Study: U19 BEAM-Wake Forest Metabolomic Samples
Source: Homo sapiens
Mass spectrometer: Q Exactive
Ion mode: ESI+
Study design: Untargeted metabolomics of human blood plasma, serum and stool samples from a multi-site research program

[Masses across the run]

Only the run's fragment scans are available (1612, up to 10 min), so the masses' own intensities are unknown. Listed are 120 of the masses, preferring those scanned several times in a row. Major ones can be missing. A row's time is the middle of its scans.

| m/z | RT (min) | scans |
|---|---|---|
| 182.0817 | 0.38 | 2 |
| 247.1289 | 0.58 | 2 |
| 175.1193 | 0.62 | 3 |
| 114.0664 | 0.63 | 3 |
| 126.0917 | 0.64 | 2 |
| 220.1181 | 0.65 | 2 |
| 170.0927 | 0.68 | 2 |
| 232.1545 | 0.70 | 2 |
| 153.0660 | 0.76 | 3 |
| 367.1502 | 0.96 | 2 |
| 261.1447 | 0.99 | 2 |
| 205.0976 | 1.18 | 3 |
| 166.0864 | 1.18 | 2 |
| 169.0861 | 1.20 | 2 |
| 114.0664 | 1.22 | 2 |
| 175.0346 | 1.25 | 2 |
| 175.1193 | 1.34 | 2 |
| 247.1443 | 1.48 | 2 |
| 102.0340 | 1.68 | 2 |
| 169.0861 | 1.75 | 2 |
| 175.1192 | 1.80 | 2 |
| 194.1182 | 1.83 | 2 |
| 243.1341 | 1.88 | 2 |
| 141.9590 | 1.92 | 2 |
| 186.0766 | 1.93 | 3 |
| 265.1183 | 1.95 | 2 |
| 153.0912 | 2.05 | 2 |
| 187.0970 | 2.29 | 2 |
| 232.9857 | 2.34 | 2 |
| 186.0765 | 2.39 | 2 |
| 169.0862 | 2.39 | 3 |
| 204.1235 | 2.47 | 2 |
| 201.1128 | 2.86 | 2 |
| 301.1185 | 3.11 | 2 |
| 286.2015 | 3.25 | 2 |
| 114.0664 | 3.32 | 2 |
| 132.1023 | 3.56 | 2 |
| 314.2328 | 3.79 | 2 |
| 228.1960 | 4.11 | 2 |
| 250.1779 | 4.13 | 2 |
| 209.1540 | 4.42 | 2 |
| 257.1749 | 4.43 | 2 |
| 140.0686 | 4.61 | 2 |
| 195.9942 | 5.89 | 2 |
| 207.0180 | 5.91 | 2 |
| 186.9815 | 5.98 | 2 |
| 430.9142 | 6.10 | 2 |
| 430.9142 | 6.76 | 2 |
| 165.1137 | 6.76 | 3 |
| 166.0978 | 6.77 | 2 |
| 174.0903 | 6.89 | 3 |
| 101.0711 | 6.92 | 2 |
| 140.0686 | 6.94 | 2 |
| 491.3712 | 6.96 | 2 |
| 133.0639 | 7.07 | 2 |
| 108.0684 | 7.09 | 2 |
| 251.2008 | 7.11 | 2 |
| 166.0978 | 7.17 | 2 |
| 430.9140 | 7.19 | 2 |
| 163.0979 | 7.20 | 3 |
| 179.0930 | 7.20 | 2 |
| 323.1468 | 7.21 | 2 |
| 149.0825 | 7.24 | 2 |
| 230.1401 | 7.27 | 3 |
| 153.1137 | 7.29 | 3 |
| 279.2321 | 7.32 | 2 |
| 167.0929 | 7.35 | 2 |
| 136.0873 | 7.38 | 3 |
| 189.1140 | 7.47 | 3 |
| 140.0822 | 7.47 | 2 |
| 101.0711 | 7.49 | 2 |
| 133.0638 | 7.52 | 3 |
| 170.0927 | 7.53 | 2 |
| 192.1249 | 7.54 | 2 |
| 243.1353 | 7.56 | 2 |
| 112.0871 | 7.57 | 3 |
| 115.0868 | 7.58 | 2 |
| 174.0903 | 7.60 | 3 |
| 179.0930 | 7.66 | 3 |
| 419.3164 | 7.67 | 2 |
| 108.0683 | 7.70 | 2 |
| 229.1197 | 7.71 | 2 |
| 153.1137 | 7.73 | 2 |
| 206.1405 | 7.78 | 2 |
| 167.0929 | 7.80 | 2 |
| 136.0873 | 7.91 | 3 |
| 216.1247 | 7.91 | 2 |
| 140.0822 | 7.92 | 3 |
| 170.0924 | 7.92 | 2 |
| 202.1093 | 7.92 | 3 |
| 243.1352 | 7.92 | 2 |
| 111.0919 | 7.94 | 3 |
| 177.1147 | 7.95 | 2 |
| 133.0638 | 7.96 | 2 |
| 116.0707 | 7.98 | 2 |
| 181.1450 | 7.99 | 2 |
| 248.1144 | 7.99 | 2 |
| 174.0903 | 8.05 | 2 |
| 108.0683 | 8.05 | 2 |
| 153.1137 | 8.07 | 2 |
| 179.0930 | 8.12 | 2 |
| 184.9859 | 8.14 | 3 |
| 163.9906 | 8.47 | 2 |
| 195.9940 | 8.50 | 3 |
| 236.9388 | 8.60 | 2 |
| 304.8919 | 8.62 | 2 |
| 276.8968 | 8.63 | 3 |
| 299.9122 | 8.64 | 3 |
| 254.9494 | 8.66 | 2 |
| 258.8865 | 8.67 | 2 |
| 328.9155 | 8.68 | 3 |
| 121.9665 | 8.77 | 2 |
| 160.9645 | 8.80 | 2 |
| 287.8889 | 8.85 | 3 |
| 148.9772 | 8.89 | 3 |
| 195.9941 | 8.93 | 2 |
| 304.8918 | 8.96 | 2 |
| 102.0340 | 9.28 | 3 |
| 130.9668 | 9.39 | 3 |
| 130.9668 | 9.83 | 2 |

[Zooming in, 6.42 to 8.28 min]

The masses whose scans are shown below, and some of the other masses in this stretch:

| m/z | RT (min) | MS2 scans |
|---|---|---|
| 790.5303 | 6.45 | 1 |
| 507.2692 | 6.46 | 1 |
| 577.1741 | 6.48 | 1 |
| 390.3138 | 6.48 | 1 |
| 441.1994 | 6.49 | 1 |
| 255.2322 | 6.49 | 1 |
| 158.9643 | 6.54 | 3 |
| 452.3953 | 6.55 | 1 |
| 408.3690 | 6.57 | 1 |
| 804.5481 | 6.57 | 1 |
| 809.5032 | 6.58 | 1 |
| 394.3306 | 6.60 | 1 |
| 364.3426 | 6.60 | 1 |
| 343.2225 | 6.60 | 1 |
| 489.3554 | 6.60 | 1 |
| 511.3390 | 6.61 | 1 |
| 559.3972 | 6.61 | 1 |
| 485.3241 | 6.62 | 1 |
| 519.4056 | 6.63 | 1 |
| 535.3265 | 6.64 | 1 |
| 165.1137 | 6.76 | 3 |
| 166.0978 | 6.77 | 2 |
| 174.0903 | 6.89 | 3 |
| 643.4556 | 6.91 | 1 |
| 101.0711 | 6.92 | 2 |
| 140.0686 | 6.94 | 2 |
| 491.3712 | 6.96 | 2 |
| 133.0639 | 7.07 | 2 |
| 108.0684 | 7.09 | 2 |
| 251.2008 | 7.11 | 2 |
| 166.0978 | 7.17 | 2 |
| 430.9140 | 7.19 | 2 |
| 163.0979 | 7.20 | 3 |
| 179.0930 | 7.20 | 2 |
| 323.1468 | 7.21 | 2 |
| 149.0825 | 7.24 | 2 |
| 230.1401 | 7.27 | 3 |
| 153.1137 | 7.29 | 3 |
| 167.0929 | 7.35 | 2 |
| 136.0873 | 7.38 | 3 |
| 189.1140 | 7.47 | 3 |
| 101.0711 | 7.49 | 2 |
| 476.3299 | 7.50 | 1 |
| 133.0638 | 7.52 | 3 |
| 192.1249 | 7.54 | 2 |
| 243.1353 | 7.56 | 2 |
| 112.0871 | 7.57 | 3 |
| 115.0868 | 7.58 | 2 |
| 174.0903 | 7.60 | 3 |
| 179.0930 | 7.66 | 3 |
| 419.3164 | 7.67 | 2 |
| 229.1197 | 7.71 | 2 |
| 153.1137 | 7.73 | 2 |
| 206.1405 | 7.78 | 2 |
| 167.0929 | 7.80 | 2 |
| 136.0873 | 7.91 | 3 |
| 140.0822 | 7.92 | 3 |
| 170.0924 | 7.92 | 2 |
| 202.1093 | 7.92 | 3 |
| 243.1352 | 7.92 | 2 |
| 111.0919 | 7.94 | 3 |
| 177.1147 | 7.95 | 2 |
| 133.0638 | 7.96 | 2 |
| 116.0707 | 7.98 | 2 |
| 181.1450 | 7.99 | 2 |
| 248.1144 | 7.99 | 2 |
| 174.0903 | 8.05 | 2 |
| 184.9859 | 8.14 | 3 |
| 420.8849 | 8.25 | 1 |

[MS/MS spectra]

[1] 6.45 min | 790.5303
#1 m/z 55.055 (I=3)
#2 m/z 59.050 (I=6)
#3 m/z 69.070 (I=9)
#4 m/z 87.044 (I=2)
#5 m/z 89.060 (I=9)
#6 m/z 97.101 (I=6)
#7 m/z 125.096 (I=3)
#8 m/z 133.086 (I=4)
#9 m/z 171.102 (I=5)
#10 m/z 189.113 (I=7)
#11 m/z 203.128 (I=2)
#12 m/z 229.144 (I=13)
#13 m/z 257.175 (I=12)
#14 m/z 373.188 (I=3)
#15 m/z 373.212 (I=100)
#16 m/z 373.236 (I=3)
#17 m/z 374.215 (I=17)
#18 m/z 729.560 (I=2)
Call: Ion formula probably C41H76NO13+. This scan alone may not settle the call.

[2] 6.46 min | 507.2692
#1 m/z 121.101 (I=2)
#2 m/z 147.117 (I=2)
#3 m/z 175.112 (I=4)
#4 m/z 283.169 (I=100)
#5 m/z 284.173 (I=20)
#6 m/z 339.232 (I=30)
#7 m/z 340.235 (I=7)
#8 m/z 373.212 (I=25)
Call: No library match. Tentative formulas, best first: C27H40FN2O4S+ 0.18.

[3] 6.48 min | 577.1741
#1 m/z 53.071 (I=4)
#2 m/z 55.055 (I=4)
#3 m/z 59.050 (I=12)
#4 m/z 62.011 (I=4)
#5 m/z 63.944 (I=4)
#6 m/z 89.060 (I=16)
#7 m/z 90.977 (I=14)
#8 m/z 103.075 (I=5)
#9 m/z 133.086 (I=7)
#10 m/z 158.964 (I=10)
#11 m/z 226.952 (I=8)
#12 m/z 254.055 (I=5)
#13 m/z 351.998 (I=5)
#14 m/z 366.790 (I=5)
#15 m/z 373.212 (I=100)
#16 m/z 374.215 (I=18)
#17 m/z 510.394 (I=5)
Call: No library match. No confident formula. Small ions: 133.086 C6H13O3+, 103.075 C5H11O2+, 89.060 C4H9O2+, 59.050 C3H7O+. Commonly read as 89.060 (polyethylene glycol unit), though other structures fit.

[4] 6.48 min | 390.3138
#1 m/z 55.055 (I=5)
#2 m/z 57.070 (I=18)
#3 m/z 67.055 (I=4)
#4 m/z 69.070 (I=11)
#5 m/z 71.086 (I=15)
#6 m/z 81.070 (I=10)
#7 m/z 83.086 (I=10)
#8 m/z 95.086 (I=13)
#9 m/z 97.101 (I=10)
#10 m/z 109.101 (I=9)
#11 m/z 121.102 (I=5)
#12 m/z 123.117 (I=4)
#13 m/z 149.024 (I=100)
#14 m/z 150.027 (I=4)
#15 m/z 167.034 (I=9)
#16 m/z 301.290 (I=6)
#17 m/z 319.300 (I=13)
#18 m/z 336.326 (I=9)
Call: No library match. No confident formula. Small ions: 121.102 C9H13+, 109.101 C8H13+, 97.101 C7H13+, 95.086 C7H11+, 83.086 C6H11+, 81.070 C6H9+, 71.086 C5H11+, 69.070 C5H9+, 57.070 C4H9+.

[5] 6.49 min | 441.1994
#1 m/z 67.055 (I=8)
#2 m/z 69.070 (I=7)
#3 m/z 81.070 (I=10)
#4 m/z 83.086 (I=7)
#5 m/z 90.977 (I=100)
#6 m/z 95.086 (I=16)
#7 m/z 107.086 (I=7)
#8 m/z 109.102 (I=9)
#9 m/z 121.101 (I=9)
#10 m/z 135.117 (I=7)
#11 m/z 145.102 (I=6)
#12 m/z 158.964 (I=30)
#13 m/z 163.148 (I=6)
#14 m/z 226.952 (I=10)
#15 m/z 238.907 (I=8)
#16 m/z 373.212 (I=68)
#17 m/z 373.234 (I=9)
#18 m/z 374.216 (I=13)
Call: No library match. No confident formula. Small ions: 163.148 C12H19+, 145.102 C11H13+, 135.117 C10H15+, 121.101 C9H13+, 109.102 C8H13+, 107.086 C8H11+, 95.086 C7H11+, 83.086 C6H11+, 81.070 C6H9+, 69.070 C5H9+, 67.055 C5H7+.

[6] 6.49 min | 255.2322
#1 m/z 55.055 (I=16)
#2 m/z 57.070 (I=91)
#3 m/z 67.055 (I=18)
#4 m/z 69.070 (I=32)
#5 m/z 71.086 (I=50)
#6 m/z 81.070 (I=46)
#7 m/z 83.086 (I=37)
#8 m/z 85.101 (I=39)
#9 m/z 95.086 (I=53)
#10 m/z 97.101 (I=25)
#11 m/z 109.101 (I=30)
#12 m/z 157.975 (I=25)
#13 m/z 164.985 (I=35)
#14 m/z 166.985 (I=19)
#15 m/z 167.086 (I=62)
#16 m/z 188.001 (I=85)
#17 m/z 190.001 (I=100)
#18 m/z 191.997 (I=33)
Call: Composition C16H31O2+; not identified further. This scan alone may not settle the call.
Annotated peaks: 55.055 = C4H7+ | 57.070 = C4H9+ | 67.055 = C5H7+ | 69.070 = C5H9+ | 71.086 = C5H11+ | 81.070 = C6H9+ | 83.086 = C6H11+ | 85.101 = C6H13+ | 95.086 = C7H11+ | 97.101 = C7H13+ | 109.101 = C8H13+

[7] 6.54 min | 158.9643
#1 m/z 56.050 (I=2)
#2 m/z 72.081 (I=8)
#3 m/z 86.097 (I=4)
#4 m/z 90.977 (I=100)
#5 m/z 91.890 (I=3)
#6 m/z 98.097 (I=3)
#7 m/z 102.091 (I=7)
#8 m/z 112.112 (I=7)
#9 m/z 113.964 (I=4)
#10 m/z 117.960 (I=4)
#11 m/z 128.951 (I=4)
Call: Likely salt cluster ion. This scan alone may not settle the call.

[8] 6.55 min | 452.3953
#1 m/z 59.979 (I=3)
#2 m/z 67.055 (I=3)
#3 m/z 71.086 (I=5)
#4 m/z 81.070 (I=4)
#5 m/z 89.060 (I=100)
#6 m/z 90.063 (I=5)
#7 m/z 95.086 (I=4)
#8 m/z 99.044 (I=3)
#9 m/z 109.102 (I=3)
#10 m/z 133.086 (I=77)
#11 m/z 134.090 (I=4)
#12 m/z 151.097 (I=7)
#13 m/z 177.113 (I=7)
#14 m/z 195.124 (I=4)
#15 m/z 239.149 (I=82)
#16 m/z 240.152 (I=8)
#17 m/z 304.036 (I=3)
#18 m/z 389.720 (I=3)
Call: Likely CCCCCCCCCCCCCCOCCOCCOCCOCCOCCO or a close isomer (C24H50O6, [M+NH4]+). Class: Organooxygen compounds.
Annotated peaks: 71.086 = C5H11+ | 151.097 = C6H15O4+ | 239.149 = C10H23O6+

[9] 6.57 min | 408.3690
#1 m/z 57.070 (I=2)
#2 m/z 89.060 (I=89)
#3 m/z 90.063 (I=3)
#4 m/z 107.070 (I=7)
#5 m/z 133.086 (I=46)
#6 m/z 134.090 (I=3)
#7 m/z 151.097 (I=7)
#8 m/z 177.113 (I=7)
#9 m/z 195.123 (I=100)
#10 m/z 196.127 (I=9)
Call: Tentatively 2-[2-[2-(2-tetradecoxyethoxy)ethoxy]ethoxy]ethanol, CCCCCCCCCCCCCCOCCOCCOCCOCCO or a related isomer (C22H46O5, [M+NH4]+). Class: Organooxygen compounds.
Annotated peaks: 107.070 = C4H11O3+ | 151.097 = C6H15O4+ | 195.123 = C8H19O5+

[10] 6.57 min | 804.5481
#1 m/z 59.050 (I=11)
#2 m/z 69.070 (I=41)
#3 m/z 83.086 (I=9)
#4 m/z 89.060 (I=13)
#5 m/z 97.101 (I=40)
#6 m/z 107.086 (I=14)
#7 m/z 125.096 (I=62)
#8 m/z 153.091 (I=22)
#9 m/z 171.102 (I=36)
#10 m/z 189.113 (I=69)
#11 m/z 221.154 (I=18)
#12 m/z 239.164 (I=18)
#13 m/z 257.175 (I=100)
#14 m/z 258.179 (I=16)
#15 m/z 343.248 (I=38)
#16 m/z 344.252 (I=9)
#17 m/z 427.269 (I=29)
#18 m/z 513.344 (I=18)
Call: C42H78NO13+; most likely C42H74O13 as [M+NH4]+. No structure assigned.
Annotated peaks: 59.050 = C3H7O+ | 69.070 = C5H9+ | 83.086 = C6H11+ | 89.060 = C4H9O2+ | 97.101 = C7H13+ | 107.086 = C8H11+ | 125.096 = C8H13O+ | 153.091 = C9H13O2+ | 171.102 = C9H15O3+ | 189.113 = C9H17O4+ | 221.154 = C14H21O2+ | 239.164 = C14H23O3+ | 257.175 = C14H25O4+ | 343.248 = C19H35O5+ | 427.269 = C23H39O7+ | 513.344 = C28H49O8+

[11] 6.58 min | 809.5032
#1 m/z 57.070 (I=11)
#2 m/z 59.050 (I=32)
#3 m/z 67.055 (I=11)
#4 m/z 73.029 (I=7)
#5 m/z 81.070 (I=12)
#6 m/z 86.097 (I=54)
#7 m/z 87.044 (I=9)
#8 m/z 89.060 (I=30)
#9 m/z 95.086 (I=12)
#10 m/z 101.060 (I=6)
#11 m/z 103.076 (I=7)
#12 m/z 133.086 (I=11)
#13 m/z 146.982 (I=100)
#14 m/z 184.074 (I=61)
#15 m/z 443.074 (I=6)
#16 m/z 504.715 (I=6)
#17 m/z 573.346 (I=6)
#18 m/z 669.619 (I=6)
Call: Elutes with scan 10, and together they fit one molecule, C42H74O13, as [M+NH4]+ there and [M+Na]+ here. Going by this scan only: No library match. No confident formula. Small ions: 133.086 C6H13O3+, 103.076 C5H11O2+, 101.060 C5H9O2+, 95.086 C7H11+, 89.060 C4H9O2+, 87.044 C4H7O2+, 86.097 C5H12N+, 81.070 C6H9+, 73.029 C3H5O2+, 67.055 C5H7+, 59.050 C3H7O+, 57.070 C4H9+. Commonly read as 89.060 (polyethylene glycol unit), though other structures fit.

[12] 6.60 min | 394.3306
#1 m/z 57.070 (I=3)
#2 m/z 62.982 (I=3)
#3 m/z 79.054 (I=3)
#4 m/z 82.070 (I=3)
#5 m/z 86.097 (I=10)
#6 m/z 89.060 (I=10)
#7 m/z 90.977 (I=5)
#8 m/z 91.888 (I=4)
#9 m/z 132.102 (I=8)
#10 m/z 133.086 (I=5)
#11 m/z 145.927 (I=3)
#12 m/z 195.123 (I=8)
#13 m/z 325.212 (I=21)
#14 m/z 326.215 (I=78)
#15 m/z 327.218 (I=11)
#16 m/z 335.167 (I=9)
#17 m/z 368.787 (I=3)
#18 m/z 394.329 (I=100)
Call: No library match. No confident formula. Small ions: 133.086 C6H13O3+, 132.102 C6H14NO2+, 89.060 C4H9O2+, 86.097 C5H12N+.

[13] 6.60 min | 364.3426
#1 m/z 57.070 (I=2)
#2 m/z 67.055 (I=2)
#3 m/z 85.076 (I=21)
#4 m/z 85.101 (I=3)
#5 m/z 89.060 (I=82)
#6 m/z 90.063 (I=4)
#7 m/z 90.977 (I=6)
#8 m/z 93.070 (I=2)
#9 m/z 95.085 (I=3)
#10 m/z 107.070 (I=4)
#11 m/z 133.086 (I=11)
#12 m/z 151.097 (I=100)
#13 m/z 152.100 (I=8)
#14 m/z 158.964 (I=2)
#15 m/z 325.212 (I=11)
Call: Tentatively 2-[2-(2-tetradecoxyethoxy)ethoxy]ethanol, CCCCCCCCCCCCCCOCCOCCOCCO or a related isomer (C20H42O4, [M+NH4]+). Class: Organooxygen compounds.
Annotated peaks: 107.070 = C4H11O3+ | 151.097 = C6H15O4+

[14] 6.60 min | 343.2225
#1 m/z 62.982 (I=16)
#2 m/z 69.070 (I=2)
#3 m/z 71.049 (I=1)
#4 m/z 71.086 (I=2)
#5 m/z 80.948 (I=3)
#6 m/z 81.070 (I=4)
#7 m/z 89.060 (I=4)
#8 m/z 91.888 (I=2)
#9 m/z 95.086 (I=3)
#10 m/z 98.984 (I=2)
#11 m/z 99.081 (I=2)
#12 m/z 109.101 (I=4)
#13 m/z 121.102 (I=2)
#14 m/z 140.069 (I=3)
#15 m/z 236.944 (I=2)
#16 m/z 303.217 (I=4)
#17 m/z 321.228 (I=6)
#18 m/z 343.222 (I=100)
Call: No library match. No confident formula. Small ions: 121.102 C9H13+, 109.101 C8H13+, 99.081 C6H11O+, 95.086 C7H11+, 89.060 C4H9O2+, 81.070 C6H9+, 71.086 C5H11+, 71.049 C4H7O+, 69.070 C5H9+. Commonly read as 89.060 (polyethylene glycol unit), though other structures fit.

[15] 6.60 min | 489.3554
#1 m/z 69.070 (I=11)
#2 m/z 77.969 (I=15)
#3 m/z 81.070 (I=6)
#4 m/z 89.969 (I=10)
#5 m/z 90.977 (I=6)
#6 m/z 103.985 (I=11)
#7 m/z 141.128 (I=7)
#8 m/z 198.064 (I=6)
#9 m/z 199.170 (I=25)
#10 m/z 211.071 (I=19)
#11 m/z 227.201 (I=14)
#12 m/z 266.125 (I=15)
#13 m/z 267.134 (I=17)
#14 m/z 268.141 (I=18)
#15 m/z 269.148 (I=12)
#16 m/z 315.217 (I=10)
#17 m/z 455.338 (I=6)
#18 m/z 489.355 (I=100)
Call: Ion formula probably C28H50NaO5+. Another ion of the same compound would help confirm this.

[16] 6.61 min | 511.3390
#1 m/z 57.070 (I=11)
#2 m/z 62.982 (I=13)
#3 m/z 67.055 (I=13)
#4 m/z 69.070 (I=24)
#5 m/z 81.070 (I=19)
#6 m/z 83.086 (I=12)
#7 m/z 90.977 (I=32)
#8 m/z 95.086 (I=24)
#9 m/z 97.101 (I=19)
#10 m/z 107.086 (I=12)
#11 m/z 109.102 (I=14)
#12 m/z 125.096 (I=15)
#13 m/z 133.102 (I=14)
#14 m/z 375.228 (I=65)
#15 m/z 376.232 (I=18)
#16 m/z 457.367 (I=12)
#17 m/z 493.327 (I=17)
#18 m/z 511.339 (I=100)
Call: Ion formula probably C30H48NaO5+. Another ion of the same compound would help confirm this.
Annotated peaks: 57.070 = C4H9+ | 67.055 = C5H7+ | 69.070 = C5H9+ | 81.070 = C6H9+ | 83.086 = C6H11+ | 95.086 = C7H11+ | 97.101 = C7H13+ | 107.086 = C8H11+ | 109.102 = C8H13+ | 125.096 = C8H13O+ | 133.102 = C10H13+ | 511.339 = precursor

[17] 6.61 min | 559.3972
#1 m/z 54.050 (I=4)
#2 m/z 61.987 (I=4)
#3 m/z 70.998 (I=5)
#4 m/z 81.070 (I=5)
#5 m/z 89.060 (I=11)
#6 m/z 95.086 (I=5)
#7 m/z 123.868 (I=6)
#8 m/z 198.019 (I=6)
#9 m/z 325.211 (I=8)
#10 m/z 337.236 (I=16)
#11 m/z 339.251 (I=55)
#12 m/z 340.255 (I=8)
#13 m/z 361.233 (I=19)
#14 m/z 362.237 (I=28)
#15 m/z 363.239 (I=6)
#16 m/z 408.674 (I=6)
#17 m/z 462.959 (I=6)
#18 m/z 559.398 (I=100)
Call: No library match. No confident formula. Small ions: 95.086 C7H11+, 89.060 C4H9O2+, 81.070 C6H9+. Commonly read as 89.060 (polyethylene glycol unit), though other structures fit.

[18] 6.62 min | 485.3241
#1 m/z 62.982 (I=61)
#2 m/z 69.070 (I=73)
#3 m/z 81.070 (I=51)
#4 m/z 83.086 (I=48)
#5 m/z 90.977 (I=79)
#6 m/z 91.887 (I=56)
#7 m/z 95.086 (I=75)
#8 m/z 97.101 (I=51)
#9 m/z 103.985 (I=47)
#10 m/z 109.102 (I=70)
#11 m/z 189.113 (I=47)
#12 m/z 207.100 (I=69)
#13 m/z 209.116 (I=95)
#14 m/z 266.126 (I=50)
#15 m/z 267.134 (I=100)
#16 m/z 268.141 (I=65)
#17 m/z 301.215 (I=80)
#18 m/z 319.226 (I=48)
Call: Ion formula probably C28H46NaO5+.
Annotated peaks: 69.070 = C5H9+ | 81.070 = C6H9+ | 83.086 = C6H11+ | 95.086 = C7H11+ | 97.101 = C7H13+ | 109.102 = C8H13+ | 189.113 = C9H17O4+ | 207.100 = C10H16NaO3+ | 209.116 = C10H18NaO3+ | 301.215 = C18H30NaO2+ | 319.226 = C18H32NaO3+

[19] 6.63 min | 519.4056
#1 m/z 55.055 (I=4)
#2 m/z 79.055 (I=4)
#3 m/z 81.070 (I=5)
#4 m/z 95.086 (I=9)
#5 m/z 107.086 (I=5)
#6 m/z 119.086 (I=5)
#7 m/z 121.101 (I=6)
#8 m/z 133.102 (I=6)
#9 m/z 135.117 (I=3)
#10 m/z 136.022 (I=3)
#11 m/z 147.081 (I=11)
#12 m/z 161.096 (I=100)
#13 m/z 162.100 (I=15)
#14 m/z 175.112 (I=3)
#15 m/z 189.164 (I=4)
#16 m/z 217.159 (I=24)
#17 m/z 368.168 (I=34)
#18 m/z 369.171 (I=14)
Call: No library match. No confident formula. Small ions: 133.102 C10H13+, 121.101 C9H13+, 119.086 C9H11+, 107.086 C8H11+, 95.086 C7H11+, 81.070 C6H9+.

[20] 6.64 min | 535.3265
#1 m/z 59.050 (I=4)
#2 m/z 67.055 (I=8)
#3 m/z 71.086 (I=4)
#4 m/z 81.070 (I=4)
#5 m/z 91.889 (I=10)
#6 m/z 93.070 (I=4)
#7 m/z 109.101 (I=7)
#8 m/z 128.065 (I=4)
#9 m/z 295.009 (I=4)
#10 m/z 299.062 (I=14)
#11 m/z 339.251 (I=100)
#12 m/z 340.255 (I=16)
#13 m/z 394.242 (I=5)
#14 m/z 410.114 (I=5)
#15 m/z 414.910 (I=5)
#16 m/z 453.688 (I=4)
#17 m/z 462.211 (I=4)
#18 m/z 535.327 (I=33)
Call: Ion formula probably C28H48NaO8+. Another ion of the same compound would help confirm this.
Annotated peaks: 59.050 = C3H7O+ | 67.055 = C5H7+ | 71.086 = C5H11+ | 81.070 = C6H9+ | 93.070 = C7H9+ | 109.101 = C8H13+ | 339.251 = C18H36NaO4+ | 535.327 = precursor

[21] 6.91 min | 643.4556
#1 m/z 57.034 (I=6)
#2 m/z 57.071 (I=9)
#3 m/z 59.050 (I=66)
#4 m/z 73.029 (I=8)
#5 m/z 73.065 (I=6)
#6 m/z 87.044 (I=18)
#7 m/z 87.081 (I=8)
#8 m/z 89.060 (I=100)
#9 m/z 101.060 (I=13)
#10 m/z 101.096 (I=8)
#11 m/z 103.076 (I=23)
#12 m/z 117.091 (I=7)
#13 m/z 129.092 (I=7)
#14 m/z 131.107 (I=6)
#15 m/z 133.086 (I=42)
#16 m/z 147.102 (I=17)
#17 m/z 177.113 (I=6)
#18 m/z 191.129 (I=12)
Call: Ion formula probably C37H64NaO7+. Another ion of the same compound would help confirm this.
Annotated peaks: 57.034 = C3H5O+ | 57.071 = C4H9+ | 59.050 = C3H7O+ | 73.029 = C3H5O2+ | 73.065 = C4H9O+ | 87.044 = C4H7O2+ | 87.081 = C5H11O+ | 101.060 = C5H9O2+ | 101.096 = C6H13O+ | 103.076 = C5H11O2+ | 117.091 = C6H13O2+ | 129.092 = C7H13O2+ | 131.107 = C7H15O2+ | 147.102 = C7H15O3+ | 191.129 = C9H19O4+

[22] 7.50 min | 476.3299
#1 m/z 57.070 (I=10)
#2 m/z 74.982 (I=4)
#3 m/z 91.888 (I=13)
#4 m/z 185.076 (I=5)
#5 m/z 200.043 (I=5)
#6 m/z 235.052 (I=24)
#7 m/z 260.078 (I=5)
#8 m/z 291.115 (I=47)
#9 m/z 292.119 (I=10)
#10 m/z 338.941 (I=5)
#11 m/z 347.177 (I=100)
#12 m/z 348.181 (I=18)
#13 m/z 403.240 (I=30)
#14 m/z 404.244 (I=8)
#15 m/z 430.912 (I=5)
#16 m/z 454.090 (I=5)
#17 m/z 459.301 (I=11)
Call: [M+NH4]+ of C28H43O3P; best candidate, uncertain: bis(2,4-ditert-butylphenyl) hydrogen phosphite, CC(C)(C)c1ccc(OP(O)Oc2ccc(C(C)(C)C)cc2C(C)(C)C)c(C(C)(C)C)c1. Class: Benzene and substituted derivatives.
Annotated peaks: 57.070 = C4H9+ | 235.052 = C12H12O3P+ | 291.115 = C16H20O3P+ | 347.177 = C20H28O3P+ | 403.240 = C24H36O3P+ (loss of C4H11N)
Chance of each structure for C28H43O3P [M+NH4]+: bis(2,4-ditert-butylphenyl) hydrogen phosphite, CC(C)(C)c1ccc(OP(O)Oc2ccc(C(C)(C)C)cc2C(C)(C)C)c(C(C)(C)C)c1, p=0.58 | none of these, p=0.42

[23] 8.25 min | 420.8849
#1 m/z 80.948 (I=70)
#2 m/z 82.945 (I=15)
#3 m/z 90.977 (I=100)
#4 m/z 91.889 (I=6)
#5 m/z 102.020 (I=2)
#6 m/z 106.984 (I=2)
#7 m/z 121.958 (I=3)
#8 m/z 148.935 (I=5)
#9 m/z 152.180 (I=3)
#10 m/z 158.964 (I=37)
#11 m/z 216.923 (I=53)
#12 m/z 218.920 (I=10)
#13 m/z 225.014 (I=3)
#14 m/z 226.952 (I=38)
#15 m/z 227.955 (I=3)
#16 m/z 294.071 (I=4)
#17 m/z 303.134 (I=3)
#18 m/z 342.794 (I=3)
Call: Likely inorganic or metal-containing ion.

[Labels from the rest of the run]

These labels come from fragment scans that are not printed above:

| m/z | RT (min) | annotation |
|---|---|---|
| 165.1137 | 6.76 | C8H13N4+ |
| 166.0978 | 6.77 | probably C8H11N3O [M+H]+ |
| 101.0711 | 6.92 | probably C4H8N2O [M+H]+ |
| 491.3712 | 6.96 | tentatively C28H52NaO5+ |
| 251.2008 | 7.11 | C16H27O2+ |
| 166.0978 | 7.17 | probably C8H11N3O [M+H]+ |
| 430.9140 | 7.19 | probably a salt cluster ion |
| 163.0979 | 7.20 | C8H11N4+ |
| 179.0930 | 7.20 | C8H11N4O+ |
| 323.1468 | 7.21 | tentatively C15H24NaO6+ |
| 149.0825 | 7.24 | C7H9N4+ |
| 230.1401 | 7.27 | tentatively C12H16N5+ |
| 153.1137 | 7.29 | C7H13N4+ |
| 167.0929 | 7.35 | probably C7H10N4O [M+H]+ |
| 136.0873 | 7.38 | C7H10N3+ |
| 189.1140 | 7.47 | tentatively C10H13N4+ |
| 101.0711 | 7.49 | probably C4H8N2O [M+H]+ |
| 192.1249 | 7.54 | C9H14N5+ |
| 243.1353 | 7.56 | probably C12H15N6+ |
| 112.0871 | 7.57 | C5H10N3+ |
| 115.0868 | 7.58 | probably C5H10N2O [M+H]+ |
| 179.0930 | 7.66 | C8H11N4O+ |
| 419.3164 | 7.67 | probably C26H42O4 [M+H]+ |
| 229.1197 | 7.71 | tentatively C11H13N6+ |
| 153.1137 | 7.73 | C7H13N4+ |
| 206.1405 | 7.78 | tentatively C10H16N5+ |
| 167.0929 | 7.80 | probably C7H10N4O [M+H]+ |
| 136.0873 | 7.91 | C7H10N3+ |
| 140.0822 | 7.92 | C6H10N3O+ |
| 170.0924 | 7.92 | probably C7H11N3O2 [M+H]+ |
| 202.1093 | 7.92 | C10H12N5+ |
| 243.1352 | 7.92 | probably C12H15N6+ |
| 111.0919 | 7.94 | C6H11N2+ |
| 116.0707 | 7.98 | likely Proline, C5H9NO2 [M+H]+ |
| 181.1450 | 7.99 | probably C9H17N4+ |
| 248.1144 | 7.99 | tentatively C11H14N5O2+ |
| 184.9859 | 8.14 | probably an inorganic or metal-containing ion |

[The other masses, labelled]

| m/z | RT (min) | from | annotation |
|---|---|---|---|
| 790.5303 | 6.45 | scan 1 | tentatively C41H76NO13+ |
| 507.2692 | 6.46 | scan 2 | unknown |
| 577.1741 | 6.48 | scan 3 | unknown |
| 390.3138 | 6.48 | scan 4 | unknown |
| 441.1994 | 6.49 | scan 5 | unknown |
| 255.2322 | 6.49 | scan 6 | probably C16H31O2+ |
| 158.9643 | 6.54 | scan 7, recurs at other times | probably a salt cluster ion (perhaps background, or a peak's tail) |
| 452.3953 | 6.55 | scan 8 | likely CCCCCCCCCCCCCCOCCOCCOCCOCCOCCO or an isomer, C24H50O6 [M+NH4]+, usually a lab contaminant |
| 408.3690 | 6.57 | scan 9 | tentatively 2-[2-[2-(2-tetradecoxyethoxy)ethoxy]ethoxy]ethanol or an isomer, C22H46O5 [M+NH4]+, usually a lab contaminant |
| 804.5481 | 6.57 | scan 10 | probably C42H74O13 [M+NH4]+ |
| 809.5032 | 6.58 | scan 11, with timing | probably [M+Na]+ of the molecule that gives 804.5481 (C42H74O13) |
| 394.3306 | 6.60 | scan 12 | unknown |
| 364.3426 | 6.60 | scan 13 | tentatively 2-[2-(2-tetradecoxyethoxy)ethoxy]ethanol or an isomer, C20H42O4 [M+NH4]+, usually a lab contaminant |
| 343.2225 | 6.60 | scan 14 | unknown |
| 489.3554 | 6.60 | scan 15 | tentatively C28H50NaO5+ |
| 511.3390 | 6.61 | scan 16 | tentatively C30H48NaO5+ |
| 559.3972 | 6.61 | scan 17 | unknown |
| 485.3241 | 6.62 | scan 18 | tentatively C28H46NaO5+ |
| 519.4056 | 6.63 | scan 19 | unknown |
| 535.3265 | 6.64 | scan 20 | tentatively C28H48NaO8+ |
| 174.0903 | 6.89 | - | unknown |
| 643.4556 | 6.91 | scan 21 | tentatively C37H64NaO7+ |
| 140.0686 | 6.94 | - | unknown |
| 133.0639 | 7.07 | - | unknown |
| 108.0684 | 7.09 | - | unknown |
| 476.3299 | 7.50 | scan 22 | tentatively bis(2,4-ditert-butylphenyl) hydrogen phosphite, C28H43O3P [M+NH4]+, usually a lab contaminant |
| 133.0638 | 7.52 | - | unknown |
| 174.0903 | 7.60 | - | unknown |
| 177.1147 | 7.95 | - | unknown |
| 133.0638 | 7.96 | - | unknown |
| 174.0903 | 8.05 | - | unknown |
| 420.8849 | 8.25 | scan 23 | probably an inorganic or metal-containing ion |

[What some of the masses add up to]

- At 6.57 min, 2 masses probably come from one molecule, C42H74O13: 804.5481 [M+NH4]+ and 809.5032 [M+Na]+.